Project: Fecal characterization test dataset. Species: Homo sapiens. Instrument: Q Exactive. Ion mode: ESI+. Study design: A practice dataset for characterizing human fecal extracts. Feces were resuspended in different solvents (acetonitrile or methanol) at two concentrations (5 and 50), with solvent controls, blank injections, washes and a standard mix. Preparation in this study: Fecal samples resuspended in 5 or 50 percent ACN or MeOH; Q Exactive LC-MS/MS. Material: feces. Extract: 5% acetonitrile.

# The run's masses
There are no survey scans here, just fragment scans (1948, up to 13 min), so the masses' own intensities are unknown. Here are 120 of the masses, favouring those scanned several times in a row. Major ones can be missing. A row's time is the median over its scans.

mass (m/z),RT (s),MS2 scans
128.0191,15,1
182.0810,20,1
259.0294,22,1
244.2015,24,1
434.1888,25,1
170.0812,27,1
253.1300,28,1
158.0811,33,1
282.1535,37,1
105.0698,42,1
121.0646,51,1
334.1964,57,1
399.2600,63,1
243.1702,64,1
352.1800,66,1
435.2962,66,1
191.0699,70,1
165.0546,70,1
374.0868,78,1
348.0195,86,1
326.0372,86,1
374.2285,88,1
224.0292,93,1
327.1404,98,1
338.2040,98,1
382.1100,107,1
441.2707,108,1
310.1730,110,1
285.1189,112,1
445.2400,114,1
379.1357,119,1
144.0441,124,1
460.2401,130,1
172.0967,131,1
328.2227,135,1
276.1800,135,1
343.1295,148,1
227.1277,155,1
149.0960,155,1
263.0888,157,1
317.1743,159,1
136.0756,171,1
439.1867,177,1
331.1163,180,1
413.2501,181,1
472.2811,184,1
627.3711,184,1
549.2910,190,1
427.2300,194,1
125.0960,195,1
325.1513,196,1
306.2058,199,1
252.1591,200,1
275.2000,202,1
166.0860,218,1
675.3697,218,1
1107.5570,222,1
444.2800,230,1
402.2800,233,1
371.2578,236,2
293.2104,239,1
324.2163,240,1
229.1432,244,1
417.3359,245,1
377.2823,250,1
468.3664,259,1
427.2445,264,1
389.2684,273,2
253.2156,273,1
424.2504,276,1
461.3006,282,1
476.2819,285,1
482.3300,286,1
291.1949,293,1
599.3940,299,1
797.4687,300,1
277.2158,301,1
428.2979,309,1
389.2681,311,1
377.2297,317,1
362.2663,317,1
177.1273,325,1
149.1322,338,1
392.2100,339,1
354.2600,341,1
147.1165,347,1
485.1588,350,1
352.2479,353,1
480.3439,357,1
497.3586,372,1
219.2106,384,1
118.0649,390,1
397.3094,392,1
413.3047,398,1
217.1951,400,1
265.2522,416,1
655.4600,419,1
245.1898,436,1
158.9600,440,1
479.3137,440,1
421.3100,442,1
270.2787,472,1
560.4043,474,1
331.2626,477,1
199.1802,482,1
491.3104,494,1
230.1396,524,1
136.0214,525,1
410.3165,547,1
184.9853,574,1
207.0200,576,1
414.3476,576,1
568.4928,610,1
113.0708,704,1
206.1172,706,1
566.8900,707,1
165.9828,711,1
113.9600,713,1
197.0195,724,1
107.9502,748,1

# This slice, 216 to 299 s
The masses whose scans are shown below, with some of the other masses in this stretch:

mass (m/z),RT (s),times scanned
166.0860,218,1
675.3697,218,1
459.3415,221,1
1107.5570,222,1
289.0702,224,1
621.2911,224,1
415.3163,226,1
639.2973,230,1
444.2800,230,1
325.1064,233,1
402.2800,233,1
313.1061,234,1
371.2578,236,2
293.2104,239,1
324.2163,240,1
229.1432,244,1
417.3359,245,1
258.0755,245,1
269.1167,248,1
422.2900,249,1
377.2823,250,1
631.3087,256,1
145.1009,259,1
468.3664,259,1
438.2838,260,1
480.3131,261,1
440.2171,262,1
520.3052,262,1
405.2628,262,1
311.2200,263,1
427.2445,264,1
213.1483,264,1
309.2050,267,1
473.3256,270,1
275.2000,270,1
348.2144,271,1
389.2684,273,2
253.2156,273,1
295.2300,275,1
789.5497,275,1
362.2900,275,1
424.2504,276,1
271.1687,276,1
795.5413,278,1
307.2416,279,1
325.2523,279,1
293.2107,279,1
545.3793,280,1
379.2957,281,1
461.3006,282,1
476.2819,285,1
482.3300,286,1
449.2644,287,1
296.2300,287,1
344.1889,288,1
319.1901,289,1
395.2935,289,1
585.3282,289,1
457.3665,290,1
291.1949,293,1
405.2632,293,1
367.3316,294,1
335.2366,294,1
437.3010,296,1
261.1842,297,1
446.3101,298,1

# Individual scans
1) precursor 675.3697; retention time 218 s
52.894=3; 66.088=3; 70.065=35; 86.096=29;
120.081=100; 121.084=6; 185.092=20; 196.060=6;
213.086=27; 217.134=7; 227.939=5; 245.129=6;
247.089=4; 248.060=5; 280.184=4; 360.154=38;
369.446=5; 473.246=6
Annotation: C33H51N6O9+; most likely C33H50N6O9 as [M+H]+. No structure assigned. (p = 0.97).
Fragment ions: m/z 70.065 C4H8N+ | m/z 86.096 C5H12N+ | m/z 120.081 C8H10N+ | m/z 185.092 C8H13N2O3+ | m/z 196.060 C9H10NO4+ | m/z 213.086 C9H13N2O4+ | m/z 217.134 C13H17N2O+ | m/z 360.154 C18H22N3O5+

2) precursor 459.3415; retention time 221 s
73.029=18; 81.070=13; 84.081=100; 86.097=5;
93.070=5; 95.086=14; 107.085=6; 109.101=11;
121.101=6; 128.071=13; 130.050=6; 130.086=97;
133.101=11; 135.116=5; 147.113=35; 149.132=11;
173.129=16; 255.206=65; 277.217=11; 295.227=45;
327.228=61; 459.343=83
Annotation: C24H47N2O6+; most likely C24H46N2O6 as [M+H]+. No structure assigned. (p = 0.74). Class: Carboxylic acids and derivatives.
Fragment ions: m/z 73.029 C3H5O2+ | m/z 81.070 C6H9+ | m/z 84.081 C5H10N+ | m/z 86.097 C5H12N+ | m/z 93.070 C7H9+ | m/z 95.086 C7H11+ | m/z 107.085 C8H11+ | m/z 109.101 C8H13+ | m/z 121.101 C9H13+ | m/z 128.071 C6H10NO2+ | m/z 130.050 C5H8NO3+ | m/z 130.086 C6H12NO2+ | m/z 133.101 C10H13+ | m/z 135.116 C10H15+ | m/z 147.113 C6H15N2O2+ | m/z 149.132 C11H17+ | m/z 173.129 C8H17N2O2+ | m/z 255.206 C14H27N2O2+ | m/z 295.227 C18H31O3+ | m/z 327.228 C17H31N2O4+ | m/z 459.343 C24H47N2O6+ precursor

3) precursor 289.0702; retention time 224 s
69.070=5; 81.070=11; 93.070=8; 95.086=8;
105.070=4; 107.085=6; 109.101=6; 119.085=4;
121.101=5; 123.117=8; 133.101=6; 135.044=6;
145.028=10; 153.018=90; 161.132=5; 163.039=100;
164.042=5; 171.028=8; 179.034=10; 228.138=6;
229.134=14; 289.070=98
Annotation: C15H13O6+; most likely C15H12O6 as [M+H]+. No structure assigned. (p = 1.00).
Fragment ions: m/z 93.070 C7H9+ | m/z 105.070 C8H9+ | m/z 135.044 C8H7O2+ | m/z 145.028 C9H5O2+ | m/z 153.018 C7H5O4+ | m/z 163.039 C9H7O3+ | m/z 171.028 C7H7O5+ | m/z 179.034 C9H7O4+ | m/z 289.070 C15H13O6+ precursor
Candidates for C15H12O6 [M+H]+, with the chance of each: 0.31 Eriodictyol, O=C1CC(c2ccc(O)c(O)c2)Oc2cc(O)cc(O)c21 | 0.13 2',3,4,4',6'-pentahydroxychalcone, O=C(C=Cc1ccc(O)c(O)c1)c1c(O)cc(O)cc1O | 0.56 none of these

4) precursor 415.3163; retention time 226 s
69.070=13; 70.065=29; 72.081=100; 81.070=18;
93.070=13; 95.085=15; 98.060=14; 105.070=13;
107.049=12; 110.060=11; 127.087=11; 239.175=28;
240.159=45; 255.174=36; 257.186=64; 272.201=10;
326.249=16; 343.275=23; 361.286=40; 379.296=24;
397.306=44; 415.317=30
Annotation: C22H43N2O5+; most likely C22H42N2O5 as [M+H]+. No structure assigned. (p = 0.86).
Fragment ions: m/z 69.070 C5H9+ | m/z 70.065 C4H8N+ | m/z 72.081 C4H10N+ | m/z 81.070 C6H9+ | m/z 93.070 C7H9+ | m/z 95.085 C7H11+ | m/z 98.060 C5H8NO+ | m/z 105.070 C8H9+ | m/z 107.049 C7H7O+ | m/z 110.060 C6H8NO+ | m/z 127.087 C6H11N2O+ | m/z 239.175 C13H23N2O2+ | m/z 240.159 C13H22NO3+ | m/z 257.186 C13H25N2O3+ | m/z 326.249 C22H32NO+ | m/z 343.275 C22H35N2O+ | m/z 361.286 C22H37N2O2+ loss of 3 H2O | m/z 379.296 C22H39N2O3+ loss of 2 H2O | m/z 397.306 C22H41N2O4+ loss of H2O | m/z 415.317 C22H43N2O5+ precursor

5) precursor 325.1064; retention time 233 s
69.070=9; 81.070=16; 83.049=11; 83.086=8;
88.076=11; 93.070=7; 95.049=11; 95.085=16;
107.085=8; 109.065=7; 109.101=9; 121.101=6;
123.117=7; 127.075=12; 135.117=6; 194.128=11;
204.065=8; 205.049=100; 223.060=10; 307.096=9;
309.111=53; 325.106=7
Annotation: Ion formula C19H17O5+; adduct and structure open. (p = 0.92).
Fragment ions: m/z 69.070 C5H9+ | m/z 81.070 C6H9+ | m/z 83.049 C5H7O+ | m/z 93.070 C7H9+ | m/z 95.049 C6H7O+ | m/z 95.085 C7H11+ | m/z 107.085 C8H11+ | m/z 109.065 C7H9O+ | m/z 127.075 C7H11O2+ | m/z 205.049 C11H9O4+ | m/z 223.060 C11H11O5+ | m/z 307.096 C19H15O4+ loss of H2O | m/z 325.106 C19H17O5+ precursor

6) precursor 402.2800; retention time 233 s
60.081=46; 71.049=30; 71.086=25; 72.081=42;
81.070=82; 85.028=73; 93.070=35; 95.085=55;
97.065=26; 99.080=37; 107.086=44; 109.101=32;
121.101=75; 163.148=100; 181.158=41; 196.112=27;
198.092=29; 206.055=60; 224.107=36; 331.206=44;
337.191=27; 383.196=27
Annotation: Fragments with one fitting formula: 163.148 C12H19+, 121.101 C9H13+, 109.101 C8H13+, 107.086 C8H11+, 99.080 C6H11O+, 97.065 C6H9O+, 95.085 C7H11+, 93.070 C7H9+, 85.028 C4H5O2+, 81.070 C6H9+, 72.081 C4H10N+, 71.086 C5H11+, 71.049 C4H7O+, 60.081 C3H10N+. Commonly read as 85.028 (the acylcarnitine marker), though other structures fit. Tentative formulas, best first: C28H36NO+, score 0.11.

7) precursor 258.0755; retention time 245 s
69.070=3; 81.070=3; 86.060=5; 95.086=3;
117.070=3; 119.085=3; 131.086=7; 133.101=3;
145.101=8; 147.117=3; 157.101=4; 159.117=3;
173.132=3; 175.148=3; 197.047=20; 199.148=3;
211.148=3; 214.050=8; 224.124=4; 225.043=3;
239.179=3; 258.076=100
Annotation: C14H12NO4+; most likely C14H11NO4 as [M+H]+. No structure assigned.

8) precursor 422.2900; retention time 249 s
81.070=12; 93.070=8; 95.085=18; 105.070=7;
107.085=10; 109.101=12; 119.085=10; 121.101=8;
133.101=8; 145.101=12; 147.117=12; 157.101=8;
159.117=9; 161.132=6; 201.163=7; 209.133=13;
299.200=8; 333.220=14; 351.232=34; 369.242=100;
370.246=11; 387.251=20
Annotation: Tentatively 3a-7,12-diketo-cholanic-acid, CC(CCC(=O)O)C1CCC2C3C(=O)CC4CC(O)CCC4(C)C3CC(=O)C12C or a related isomer (C24H36O5, [M+NH4]+). (p = 0.63). Class: Steroids and steroid derivatives.
Fragment ions: m/z 81.070 C6H9+ | m/z 93.070 C7H9+ | m/z 95.085 C7H11+ | m/z 105.070 C8H9+ | m/z 107.085 C8H11+ | m/z 109.101 C8H13+ | m/z 119.085 C9H11+ | m/z 121.101 C9H13+ | m/z 133.101 C10H13+ | m/z 145.101 C11H13+ | m/z 147.117 C11H15+ | m/z 157.101 C12H13+ | m/z 159.117 C12H15+ | m/z 161.132 C12H17+ | m/z 201.163 C15H21+ | m/z 209.133 C16H17+ | m/z 333.220 C24H29O+ | m/z 351.232 C24H31O2+ | m/z 369.242 C24H33O3+ loss of 2 H2O + NH3 | m/z 387.251 C24H35O4+ loss of H2O + NH3
Candidates for C24H36O5 [M+NH4]+, with the chance of each: 0.33 3a-7,12-diketo-cholanic-acid, CC(CCC(=O)O)C1CCC2C3C(=O)CC4CC(O)CCC4(C)C3CC(=O)C12C | 0.05 3alpha-Hydroxy-1,7-dioxo-5beta-cholan-24-oic Acid, CC(CCC(=O)O)C1CCC2C3C(=O)CC4CC(O)CC(=O)C4(C)C3CCC12C | 0.03 CC(CCC(=O)O)C1CCC2C3CC(=O)C4CC(=O)CCC4(C)C3CC(O)C12C | 0.59 none of these

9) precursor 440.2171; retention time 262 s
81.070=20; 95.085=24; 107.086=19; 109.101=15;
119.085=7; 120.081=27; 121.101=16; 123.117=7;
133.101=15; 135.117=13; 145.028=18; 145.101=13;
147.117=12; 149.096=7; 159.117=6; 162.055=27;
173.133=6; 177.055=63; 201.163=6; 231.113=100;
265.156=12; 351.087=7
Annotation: Tentative formulas, best first: C24H30N3O5+, score 0.74. The first would be C24H29N3O5 as [M+H]+. Under C24H30N3O5+: fragments: 231.113 C13H15N2O2+, 201.163 C15H21+, 177.055 C10H9O3+, 173.133 C13H17+, 162.055 C9H8NO2+, 159.117 C12H15+, 149.096 C10H13O+, 147.117 C11H15+, 145.101 C11H13+, 145.028 C9H5O2+, 135.117 C10H15+, 133.101 C10H13+, 123.117 C9H15+, 121.101 C9H13+, 120.081 C8H10N+, 119.085 C9H11+, 109.101 C8H13+, 107.086 C8H11+, 95.085 C7H11+, 81.070 C6H9+.

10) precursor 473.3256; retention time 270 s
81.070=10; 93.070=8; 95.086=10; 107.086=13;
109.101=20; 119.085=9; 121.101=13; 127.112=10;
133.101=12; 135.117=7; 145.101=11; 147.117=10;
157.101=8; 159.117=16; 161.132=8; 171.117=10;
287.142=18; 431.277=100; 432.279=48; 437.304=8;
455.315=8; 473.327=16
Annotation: Best ion formula, uncertain: C27H46NaO5+. (p = 0.54).
Fragment ions: m/z 81.070 C6H9+ | m/z 93.070 C7H9+ | m/z 95.086 C7H11+ | m/z 107.086 C8H11+ | m/z 109.101 C8H13+ | m/z 119.085 C9H11+ | m/z 121.101 C9H13+ | m/z 127.112 C8H15O+ | m/z 133.101 C10H13+ | m/z 135.117 C10H15+ | m/z 145.101 C11H13+ | m/z 147.117 C11H15+ | m/z 157.101 C12H13+ | m/z 159.117 C12H15+ | m/z 161.132 C12H17+ | m/z 171.117 C13H15+ | m/z 431.277 C24H40NaO5+ loss of C3H6 | m/z 473.327 C27H46NaO5+ precursor

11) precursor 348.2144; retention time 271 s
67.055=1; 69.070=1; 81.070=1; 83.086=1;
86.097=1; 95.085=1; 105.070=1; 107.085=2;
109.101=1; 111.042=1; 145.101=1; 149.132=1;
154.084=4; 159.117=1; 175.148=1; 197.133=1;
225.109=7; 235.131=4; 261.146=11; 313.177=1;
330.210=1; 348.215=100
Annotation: Ion formula C18H31NNaO4+; adduct and structure open. (p = 0.98). Class: Carboxylic acids and derivatives. This ion alone may not settle the call.
Fragment ions: m/z 67.055 C5H7+ | m/z 69.070 C5H9+ | m/z 81.070 C6H9+ | m/z 83.086 C6H11+ | m/z 86.097 C5H12N+ | m/z 95.085 C7H11+ | m/z 105.070 C8H9+ | m/z 107.085 C8H11+ | m/z 109.101 C8H13+ | m/z 111.042 C4H8NaO2+ | m/z 145.101 C11H13+ | m/z 149.132 C11H17+ | m/z 154.084 C6H13NNaO2+ | m/z 159.117 C12H15+ | m/z 175.148 C13H19+ | m/z 197.133 C15H17+ | m/z 225.109 C10H18NaO4+ | m/z 235.131 C12H20NaO3+ | m/z 261.146 C14H22NaO3+ loss of C4H9NO | m/z 348.215 C18H31NNaO4+ precursor

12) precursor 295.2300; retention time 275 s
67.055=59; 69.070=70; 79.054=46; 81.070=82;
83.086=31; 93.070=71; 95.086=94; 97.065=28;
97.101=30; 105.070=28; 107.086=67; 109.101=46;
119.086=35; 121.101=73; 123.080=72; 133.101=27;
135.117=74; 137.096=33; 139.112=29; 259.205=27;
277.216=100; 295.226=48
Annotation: Fragments with one fitting formula: 95.086 C7H11+, 93.070 C7H9+, 83.086 C6H11+, 81.070 C6H9+, 79.054 C6H7+, 69.070 C5H9+, 67.055 C5H7+.

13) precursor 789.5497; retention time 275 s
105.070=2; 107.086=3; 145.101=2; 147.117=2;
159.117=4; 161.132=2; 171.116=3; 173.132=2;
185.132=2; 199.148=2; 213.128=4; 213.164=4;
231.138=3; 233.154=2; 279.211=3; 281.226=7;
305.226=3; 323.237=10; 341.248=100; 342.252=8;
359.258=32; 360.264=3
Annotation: Ion formula C46H77O10+; adduct and structure open. (p = 0.96). Class: Steroids and steroid derivatives.
Fragment ions: m/z 159.117 C12H15+ | m/z 213.164 C16H21+ | m/z 281.226 C21H29+ | m/z 323.237 C23H31O+ | m/z 341.248 C23H33O2+ | m/z 359.258 C23H35O3+

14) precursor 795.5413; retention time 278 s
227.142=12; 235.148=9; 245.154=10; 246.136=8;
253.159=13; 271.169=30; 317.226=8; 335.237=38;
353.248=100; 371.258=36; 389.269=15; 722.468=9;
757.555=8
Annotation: Best ion formula, uncertain: C48H75O9+. This ion alone may not settle the call. (p = 0.52).
Fragment ions: m/z 227.142 C16H19O+ | m/z 235.148 C18H19+ | m/z 245.154 C16H21O2+ | m/z 253.159 C18H21O+ | m/z 271.169 C18H23O2+ | m/z 317.226 C24H29+ | m/z 335.237 C24H31O+ | m/z 353.248 C24H33O2+ | m/z 371.258 C24H35O3+ | m/z 389.269 C24H37O4+

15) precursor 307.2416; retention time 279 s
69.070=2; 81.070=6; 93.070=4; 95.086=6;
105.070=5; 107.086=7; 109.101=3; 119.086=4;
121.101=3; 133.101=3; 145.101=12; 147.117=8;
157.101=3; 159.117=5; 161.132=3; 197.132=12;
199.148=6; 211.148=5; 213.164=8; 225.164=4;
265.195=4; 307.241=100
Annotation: Ion formula C23H31+; adduct and structure open. This ion alone may not settle the call. (p = 0.92).
Fragment ions: m/z 69.070 C5H9+ | m/z 81.070 C6H9+ | m/z 93.070 C7H9+ | m/z 95.086 C7H11+ | m/z 105.070 C8H9+ | m/z 107.086 C8H11+ | m/z 109.101 C8H13+ | m/z 119.086 C9H11+ | m/z 121.101 C9H13+ | m/z 133.101 C10H13+ | m/z 145.101 C11H13+ | m/z 147.117 C11H15+ | m/z 157.101 C12H13+ | m/z 159.117 C12H15+ | m/z 161.132 C12H17+ | m/z 197.132 C15H17+ | m/z 199.148 C15H19+ | m/z 211.148 C16H19+ loss of C7H12 | m/z 213.164 C16H21+ loss of C7H10 | m/z 225.164 C17H21+ loss of C6H10 | m/z 265.195 C20H25+ loss of C3H6 | m/z 307.241 C23H31+ precursor

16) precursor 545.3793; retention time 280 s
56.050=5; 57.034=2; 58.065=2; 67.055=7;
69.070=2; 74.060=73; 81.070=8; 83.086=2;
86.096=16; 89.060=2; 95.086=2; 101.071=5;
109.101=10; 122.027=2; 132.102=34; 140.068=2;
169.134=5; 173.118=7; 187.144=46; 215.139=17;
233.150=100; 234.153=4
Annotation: Ion formula C28H53N2O8+; adduct and structure open. (p = 0.95). Class: Carboxylic acids and derivatives.
Fragment ions: m/z 56.050 C3H6N+ | m/z 67.055 C5H7+ | m/z 74.060 C3H8NO+ | m/z 81.070 C6H9+ | m/z 86.096 C5H12N+ | m/z 101.071 C4H9N2O+ | m/z 109.101 C8H13+ | m/z 132.102 C6H14NO2+ | m/z 169.134 C9H17N2O+ | m/z 173.118 C9H17O3+ | m/z 187.144 C9H19N2O2+ | m/z 215.139 C10H19N2O3+ | m/z 233.150 C10H21N2O4+

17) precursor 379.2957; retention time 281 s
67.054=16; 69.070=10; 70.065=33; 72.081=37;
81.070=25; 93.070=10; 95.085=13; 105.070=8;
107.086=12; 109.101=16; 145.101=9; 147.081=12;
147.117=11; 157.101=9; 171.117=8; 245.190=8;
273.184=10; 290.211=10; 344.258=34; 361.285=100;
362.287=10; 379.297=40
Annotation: Best ion formula, uncertain: C22H39N2O3+. (p = 0.89).
Fragment ions: m/z 67.054 C5H7+ | m/z 69.070 C5H9+ | m/z 70.065 C4H8N+ | m/z 72.081 C4H10N+ | m/z 81.070 C6H9+ | m/z 93.070 C7H9+ | m/z 95.085 C7H11+ | m/z 105.070 C8H9+ | m/z 107.086 C8H11+ | m/z 109.101 C8H13+ | m/z 145.101 C11H13+ | m/z 147.081 C10H11O+ | m/z 147.117 C11H15+ | m/z 157.101 C12H13+ | m/z 171.117 C13H15+ | m/z 245.190 C17H25O+ | m/z 290.211 C18H28NO2+ loss of C4H11NO | m/z 344.258 C22H34NO2+ loss of H2O + NH3 | m/z 361.285 C22H37N2O2+ loss of H2O | m/z 379.297 C22H39N2O3+ precursor

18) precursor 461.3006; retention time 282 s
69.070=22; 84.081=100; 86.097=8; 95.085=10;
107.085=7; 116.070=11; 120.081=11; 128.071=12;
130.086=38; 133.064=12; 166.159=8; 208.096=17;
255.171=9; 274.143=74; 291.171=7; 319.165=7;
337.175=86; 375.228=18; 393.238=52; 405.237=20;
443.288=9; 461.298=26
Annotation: C26H41N2O5+; most likely C26H40N2O5 as [M+H]+. No structure assigned. (p = 0.89).
Fragment ions: m/z 69.070 C5H9+ | m/z 84.081 C5H10N+ | m/z 86.097 C5H12N+ | m/z 95.085 C7H11+ | m/z 107.085 C8H11+ | m/z 116.070 C5H10NO2+ | m/z 120.081 C8H10N+ | m/z 128.071 C6H10NO2+ | m/z 130.086 C6H12NO2+ | m/z 133.064 C9H9O+ | m/z 166.159 C11H20N+ | m/z 208.096 C11H14NO3+ | m/z 274.143 C16H20NO3+ | m/z 291.171 C16H23N2O3+ | m/z 319.165 C17H23N2O4+ | m/z 337.175 C17H25N2O5+ | m/z 375.228 C21H31N2O4+ loss of C5H10O | m/z 393.238 C21H33N2O5+ loss of C5H8 | m/z 405.237 C22H33N2O5+ loss of C4H8 | m/z 461.298 C26H41N2O5+ precursor

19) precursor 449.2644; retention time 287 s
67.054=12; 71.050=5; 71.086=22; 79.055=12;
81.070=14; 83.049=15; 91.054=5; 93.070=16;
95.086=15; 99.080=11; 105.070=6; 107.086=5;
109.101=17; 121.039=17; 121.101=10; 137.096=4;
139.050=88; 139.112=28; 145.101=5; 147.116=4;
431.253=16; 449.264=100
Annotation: Level 4: C24H36N2O6 | [M+H]+.
Fragment ions: m/z 67.054 C5H7+ | m/z 71.050 C4H7O+ | m/z 71.086 C5H11+ | m/z 79.055 C6H7+ | m/z 81.070 C6H9+ | m/z 83.049 C5H7O+ | m/z 91.054 C7H7+ | m/z 93.070 C7H9+ | m/z 95.086 C7H11+ | m/z 99.080 C6H11O+ | m/z 105.070 C8H9+ | m/z 107.086 C8H11+ | m/z 109.101 C8H13+ | m/z 121.039 C6H5N2O+ | m/z 121.101 C9H13+ | m/z 137.096 C9H13O+ | m/z 139.050 C6H7N2O2+ | m/z 139.112 C9H15O+ | m/z 145.101 C11H13+ | m/z 147.116 C11H15+ | m/z 431.253 C24H35N2O5+ loss of H2O | m/z 449.264 C24H37N2O6+ precursor

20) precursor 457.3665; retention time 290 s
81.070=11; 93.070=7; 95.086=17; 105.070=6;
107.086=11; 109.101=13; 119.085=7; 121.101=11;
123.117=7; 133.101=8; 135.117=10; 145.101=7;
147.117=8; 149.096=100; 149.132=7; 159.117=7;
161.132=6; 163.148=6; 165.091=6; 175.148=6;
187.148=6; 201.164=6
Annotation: Ion formula C30H49O3+; adduct and structure open. (p = 1.00). Class: Prenol lipids.
Fragment ions: m/z 81.070 C6H9+ | m/z 93.070 C7H9+ | m/z 95.086 C7H11+ | m/z 105.070 C8H9+ | m/z 107.086 C8H11+ | m/z 109.101 C8H13+ | m/z 119.085 C9H11+ | m/z 121.101 C9H13+ | m/z 123.117 C9H15+ | m/z 133.101 C10H13+ | m/z 135.117 C10H15+ | m/z 145.101 C11H13+ | m/z 147.117 C11H15+ | m/z 149.096 C10H13O+ | m/z 149.132 C11H17+ | m/z 159.117 C12H15+ | m/z 161.132 C12H17+ | m/z 163.148 C12H19+ | m/z 165.091 C10H13O2+ | m/z 175.148 C13H19+ | m/z 187.148 C14H19+ | m/z 201.164 C15H21+

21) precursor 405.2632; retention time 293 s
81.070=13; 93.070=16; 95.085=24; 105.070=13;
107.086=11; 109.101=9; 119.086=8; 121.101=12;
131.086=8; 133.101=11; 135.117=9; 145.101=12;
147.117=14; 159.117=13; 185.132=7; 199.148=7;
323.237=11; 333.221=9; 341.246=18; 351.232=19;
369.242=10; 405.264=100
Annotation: Ion formula C24H37O5+; adduct and structure open. (p = 1.00). Class: Steroids and steroid derivatives.
Fragment ions: m/z 81.070 C6H9+ | m/z 93.070 C7H9+ | m/z 95.085 C7H11+ | m/z 105.070 C8H9+ | m/z 107.086 C8H11+ | m/z 109.101 C8H13+ | m/z 119.086 C9H11+ | m/z 121.101 C9H13+ | m/z 131.086 C10H11+ | m/z 133.101 C10H13+ | m/z 135.117 C10H15+ | m/z 145.101 C11H13+ | m/z 147.117 C11H15+ | m/z 159.117 C12H15+ | m/z 185.132 C14H17+ | m/z 199.148 C15H19+ | m/z 323.237 C23H31O+ | m/z 333.221 C24H29O+ | m/z 341.246 C23H33O2+ loss of CH2O2 + H2O | m/z 351.232 C24H31O2+ loss of 3 H2O | m/z 369.242 C24H33O3+ loss of 2 H2O | m/z 405.264 C24H37O5+ precursor

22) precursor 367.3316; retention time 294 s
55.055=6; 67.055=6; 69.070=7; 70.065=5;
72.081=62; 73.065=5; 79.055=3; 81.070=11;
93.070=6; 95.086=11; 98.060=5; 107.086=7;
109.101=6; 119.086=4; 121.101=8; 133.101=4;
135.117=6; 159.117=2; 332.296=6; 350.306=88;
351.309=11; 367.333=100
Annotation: Ion formula C22H43N2O2+; adduct and structure open. (p = 0.99).
Fragment ions: m/z 55.055 C4H7+ | m/z 67.055 C5H7+ | m/z 69.070 C5H9+ | m/z 70.065 C4H8N+ | m/z 72.081 C4H10N+ | m/z 73.065 C4H9O+ | m/z 81.070 C6H9+ | m/z 93.070 C7H9+ | m/z 95.086 C7H11+ | m/z 98.060 C5H8NO+ | m/z 107.086 C8H11+ | m/z 109.101 C8H13+ | m/z 119.086 C9H11+ | m/z 121.101 C9H13+ | m/z 133.101 C10H13+ | m/z 135.117 C10H15+ | m/z 332.296 C22H38NO+ loss of H2O + NH3 | m/z 350.306 C22H40NO2+ loss of NH3 | m/z 367.333 C22H43N2O2+ precursor

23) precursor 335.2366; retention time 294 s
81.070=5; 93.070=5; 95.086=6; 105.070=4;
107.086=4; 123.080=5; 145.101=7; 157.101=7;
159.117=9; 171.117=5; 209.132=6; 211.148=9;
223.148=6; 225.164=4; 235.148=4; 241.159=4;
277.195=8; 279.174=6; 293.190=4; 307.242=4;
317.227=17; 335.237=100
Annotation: Ion formula C24H31O+; adduct and structure open. (p = 0.92).
Fragment ions: m/z 81.070 C6H9+ | m/z 93.070 C7H9+ | m/z 95.086 C7H11+ | m/z 105.070 C8H9+ | m/z 107.086 C8H11+ | m/z 123.080 C8H11O+ | m/z 145.101 C11H13+ | m/z 157.101 C12H13+ | m/z 159.117 C12H15+ | m/z 171.117 C13H15+ | m/z 209.132 C16H17+ | m/z 211.148 C16H19+ | m/z 223.148 C17H19+ | m/z 225.164 C17H21+ | m/z 235.148 C18H19+ | m/z 241.159 C17H21O+ loss of C7H10 | m/z 277.195 C21H25+ loss of C3H6O | m/z 279.174 C20H23O+ loss of C4H8 | m/z 293.190 C21H25O+ loss of C3H6 | m/z 307.242 C23H31+ loss of CO | m/z 317.227 C24H29+ loss of H2O | m/z 335.237 C24H31O+ precursor

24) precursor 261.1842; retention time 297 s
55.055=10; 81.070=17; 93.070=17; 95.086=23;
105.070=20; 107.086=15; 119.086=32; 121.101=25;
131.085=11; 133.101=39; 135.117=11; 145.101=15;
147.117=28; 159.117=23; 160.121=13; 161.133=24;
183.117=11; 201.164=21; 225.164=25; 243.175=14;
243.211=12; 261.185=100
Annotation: Ion formula C17H25O2+; adduct and structure open. (p = 1.00).
Fragment ions: m/z 55.055 C4H7+ | m/z 81.070 C6H9+ | m/z 93.070 C7H9+ | m/z 95.086 C7H11+ | m/z 105.070 C8H9+ | m/z 107.086 C8H11+ | m/z 119.086 C9H11+ | m/z 121.101 C9H13+ | m/z 131.085 C10H11+ | m/z 133.101 C10H13+ | m/z 135.117 C10H15+ | m/z 145.101 C11H13+ | m/z 147.117 C11H15+ | m/z 159.117 C12H15+ | m/z 161.133 C12H17+ | m/z 183.117 C14H15+ | m/z 201.164 C15H21+ loss of C2H4O2 | m/z 225.164 C17H21+ loss of 2 H2O | m/z 243.175 C17H23O+ loss of H2O | m/z 261.185 C17H25O2+ precursor

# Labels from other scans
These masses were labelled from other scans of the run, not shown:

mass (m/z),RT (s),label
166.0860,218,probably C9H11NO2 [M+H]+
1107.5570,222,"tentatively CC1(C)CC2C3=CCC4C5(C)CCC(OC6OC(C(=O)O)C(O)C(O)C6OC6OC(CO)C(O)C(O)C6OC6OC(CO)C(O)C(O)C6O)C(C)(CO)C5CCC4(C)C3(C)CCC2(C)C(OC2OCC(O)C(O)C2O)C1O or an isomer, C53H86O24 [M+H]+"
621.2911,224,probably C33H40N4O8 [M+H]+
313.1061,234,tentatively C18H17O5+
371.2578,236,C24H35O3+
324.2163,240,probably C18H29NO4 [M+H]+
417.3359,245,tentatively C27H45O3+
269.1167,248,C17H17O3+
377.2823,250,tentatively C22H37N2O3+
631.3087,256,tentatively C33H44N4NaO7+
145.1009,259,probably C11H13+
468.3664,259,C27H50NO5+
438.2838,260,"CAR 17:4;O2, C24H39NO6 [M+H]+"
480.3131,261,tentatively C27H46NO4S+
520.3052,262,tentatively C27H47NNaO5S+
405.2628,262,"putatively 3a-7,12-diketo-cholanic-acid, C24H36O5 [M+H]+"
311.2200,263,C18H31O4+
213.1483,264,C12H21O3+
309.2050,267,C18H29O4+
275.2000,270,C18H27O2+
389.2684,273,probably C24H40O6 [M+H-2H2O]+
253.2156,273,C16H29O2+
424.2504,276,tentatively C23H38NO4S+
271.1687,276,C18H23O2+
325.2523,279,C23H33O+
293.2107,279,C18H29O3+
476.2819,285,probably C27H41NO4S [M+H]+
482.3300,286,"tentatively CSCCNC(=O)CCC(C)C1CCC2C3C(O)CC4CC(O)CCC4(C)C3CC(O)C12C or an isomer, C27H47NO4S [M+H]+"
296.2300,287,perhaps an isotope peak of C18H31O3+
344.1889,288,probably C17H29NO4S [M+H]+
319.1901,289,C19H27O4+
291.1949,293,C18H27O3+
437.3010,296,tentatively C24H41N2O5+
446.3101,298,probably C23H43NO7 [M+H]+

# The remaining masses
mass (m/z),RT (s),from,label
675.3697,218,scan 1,probably C33H50N6O9 [M+H]+
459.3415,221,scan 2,probably C24H46N2O6 [M+H]+
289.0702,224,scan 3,probably C15H12O6 [M+H]+
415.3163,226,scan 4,probably C22H42N2O5 [M+H]+
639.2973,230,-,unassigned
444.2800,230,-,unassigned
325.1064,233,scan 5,C19H17O5+
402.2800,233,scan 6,unassigned
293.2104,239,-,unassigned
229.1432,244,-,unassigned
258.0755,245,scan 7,probably C14H11NO4 [M+H]+
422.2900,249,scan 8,"tentatively 3a-7,12-diketo-cholanic-acid or an isomer, C24H36O5 [M+NH4]+"
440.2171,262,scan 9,unassigned
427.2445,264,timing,"probably [M+Na]+ of the molecule that gives 405.2628 (putatively 3a-7,12-diketo-cholanic-acid)"
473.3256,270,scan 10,tentatively C27H46NaO5+
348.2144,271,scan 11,probably C18H31NNaO4+
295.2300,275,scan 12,unassigned
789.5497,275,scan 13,C46H77O10+
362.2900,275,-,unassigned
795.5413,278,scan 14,tentatively C48H75O9+
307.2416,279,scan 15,probably C23H31+
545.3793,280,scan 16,C28H53N2O8+
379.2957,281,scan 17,tentatively C22H39N2O3+
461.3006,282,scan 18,probably C26H40N2O5 [M+H]+
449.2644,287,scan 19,probably C24H36N2O6 [M+H]+
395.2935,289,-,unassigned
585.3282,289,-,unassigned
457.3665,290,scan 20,C30H49O3+
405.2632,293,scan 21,C24H37O5+
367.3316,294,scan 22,C22H43N2O2+
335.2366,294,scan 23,C24H31O+
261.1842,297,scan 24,C17H25O2+

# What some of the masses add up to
- At 262 s, 2 masses probably come from one molecule, putatively 3a-7,12-diketo-cholanic-acid (C24H36O5): 405.2628 [M+H]+ and 427.2445 [M+Na]+.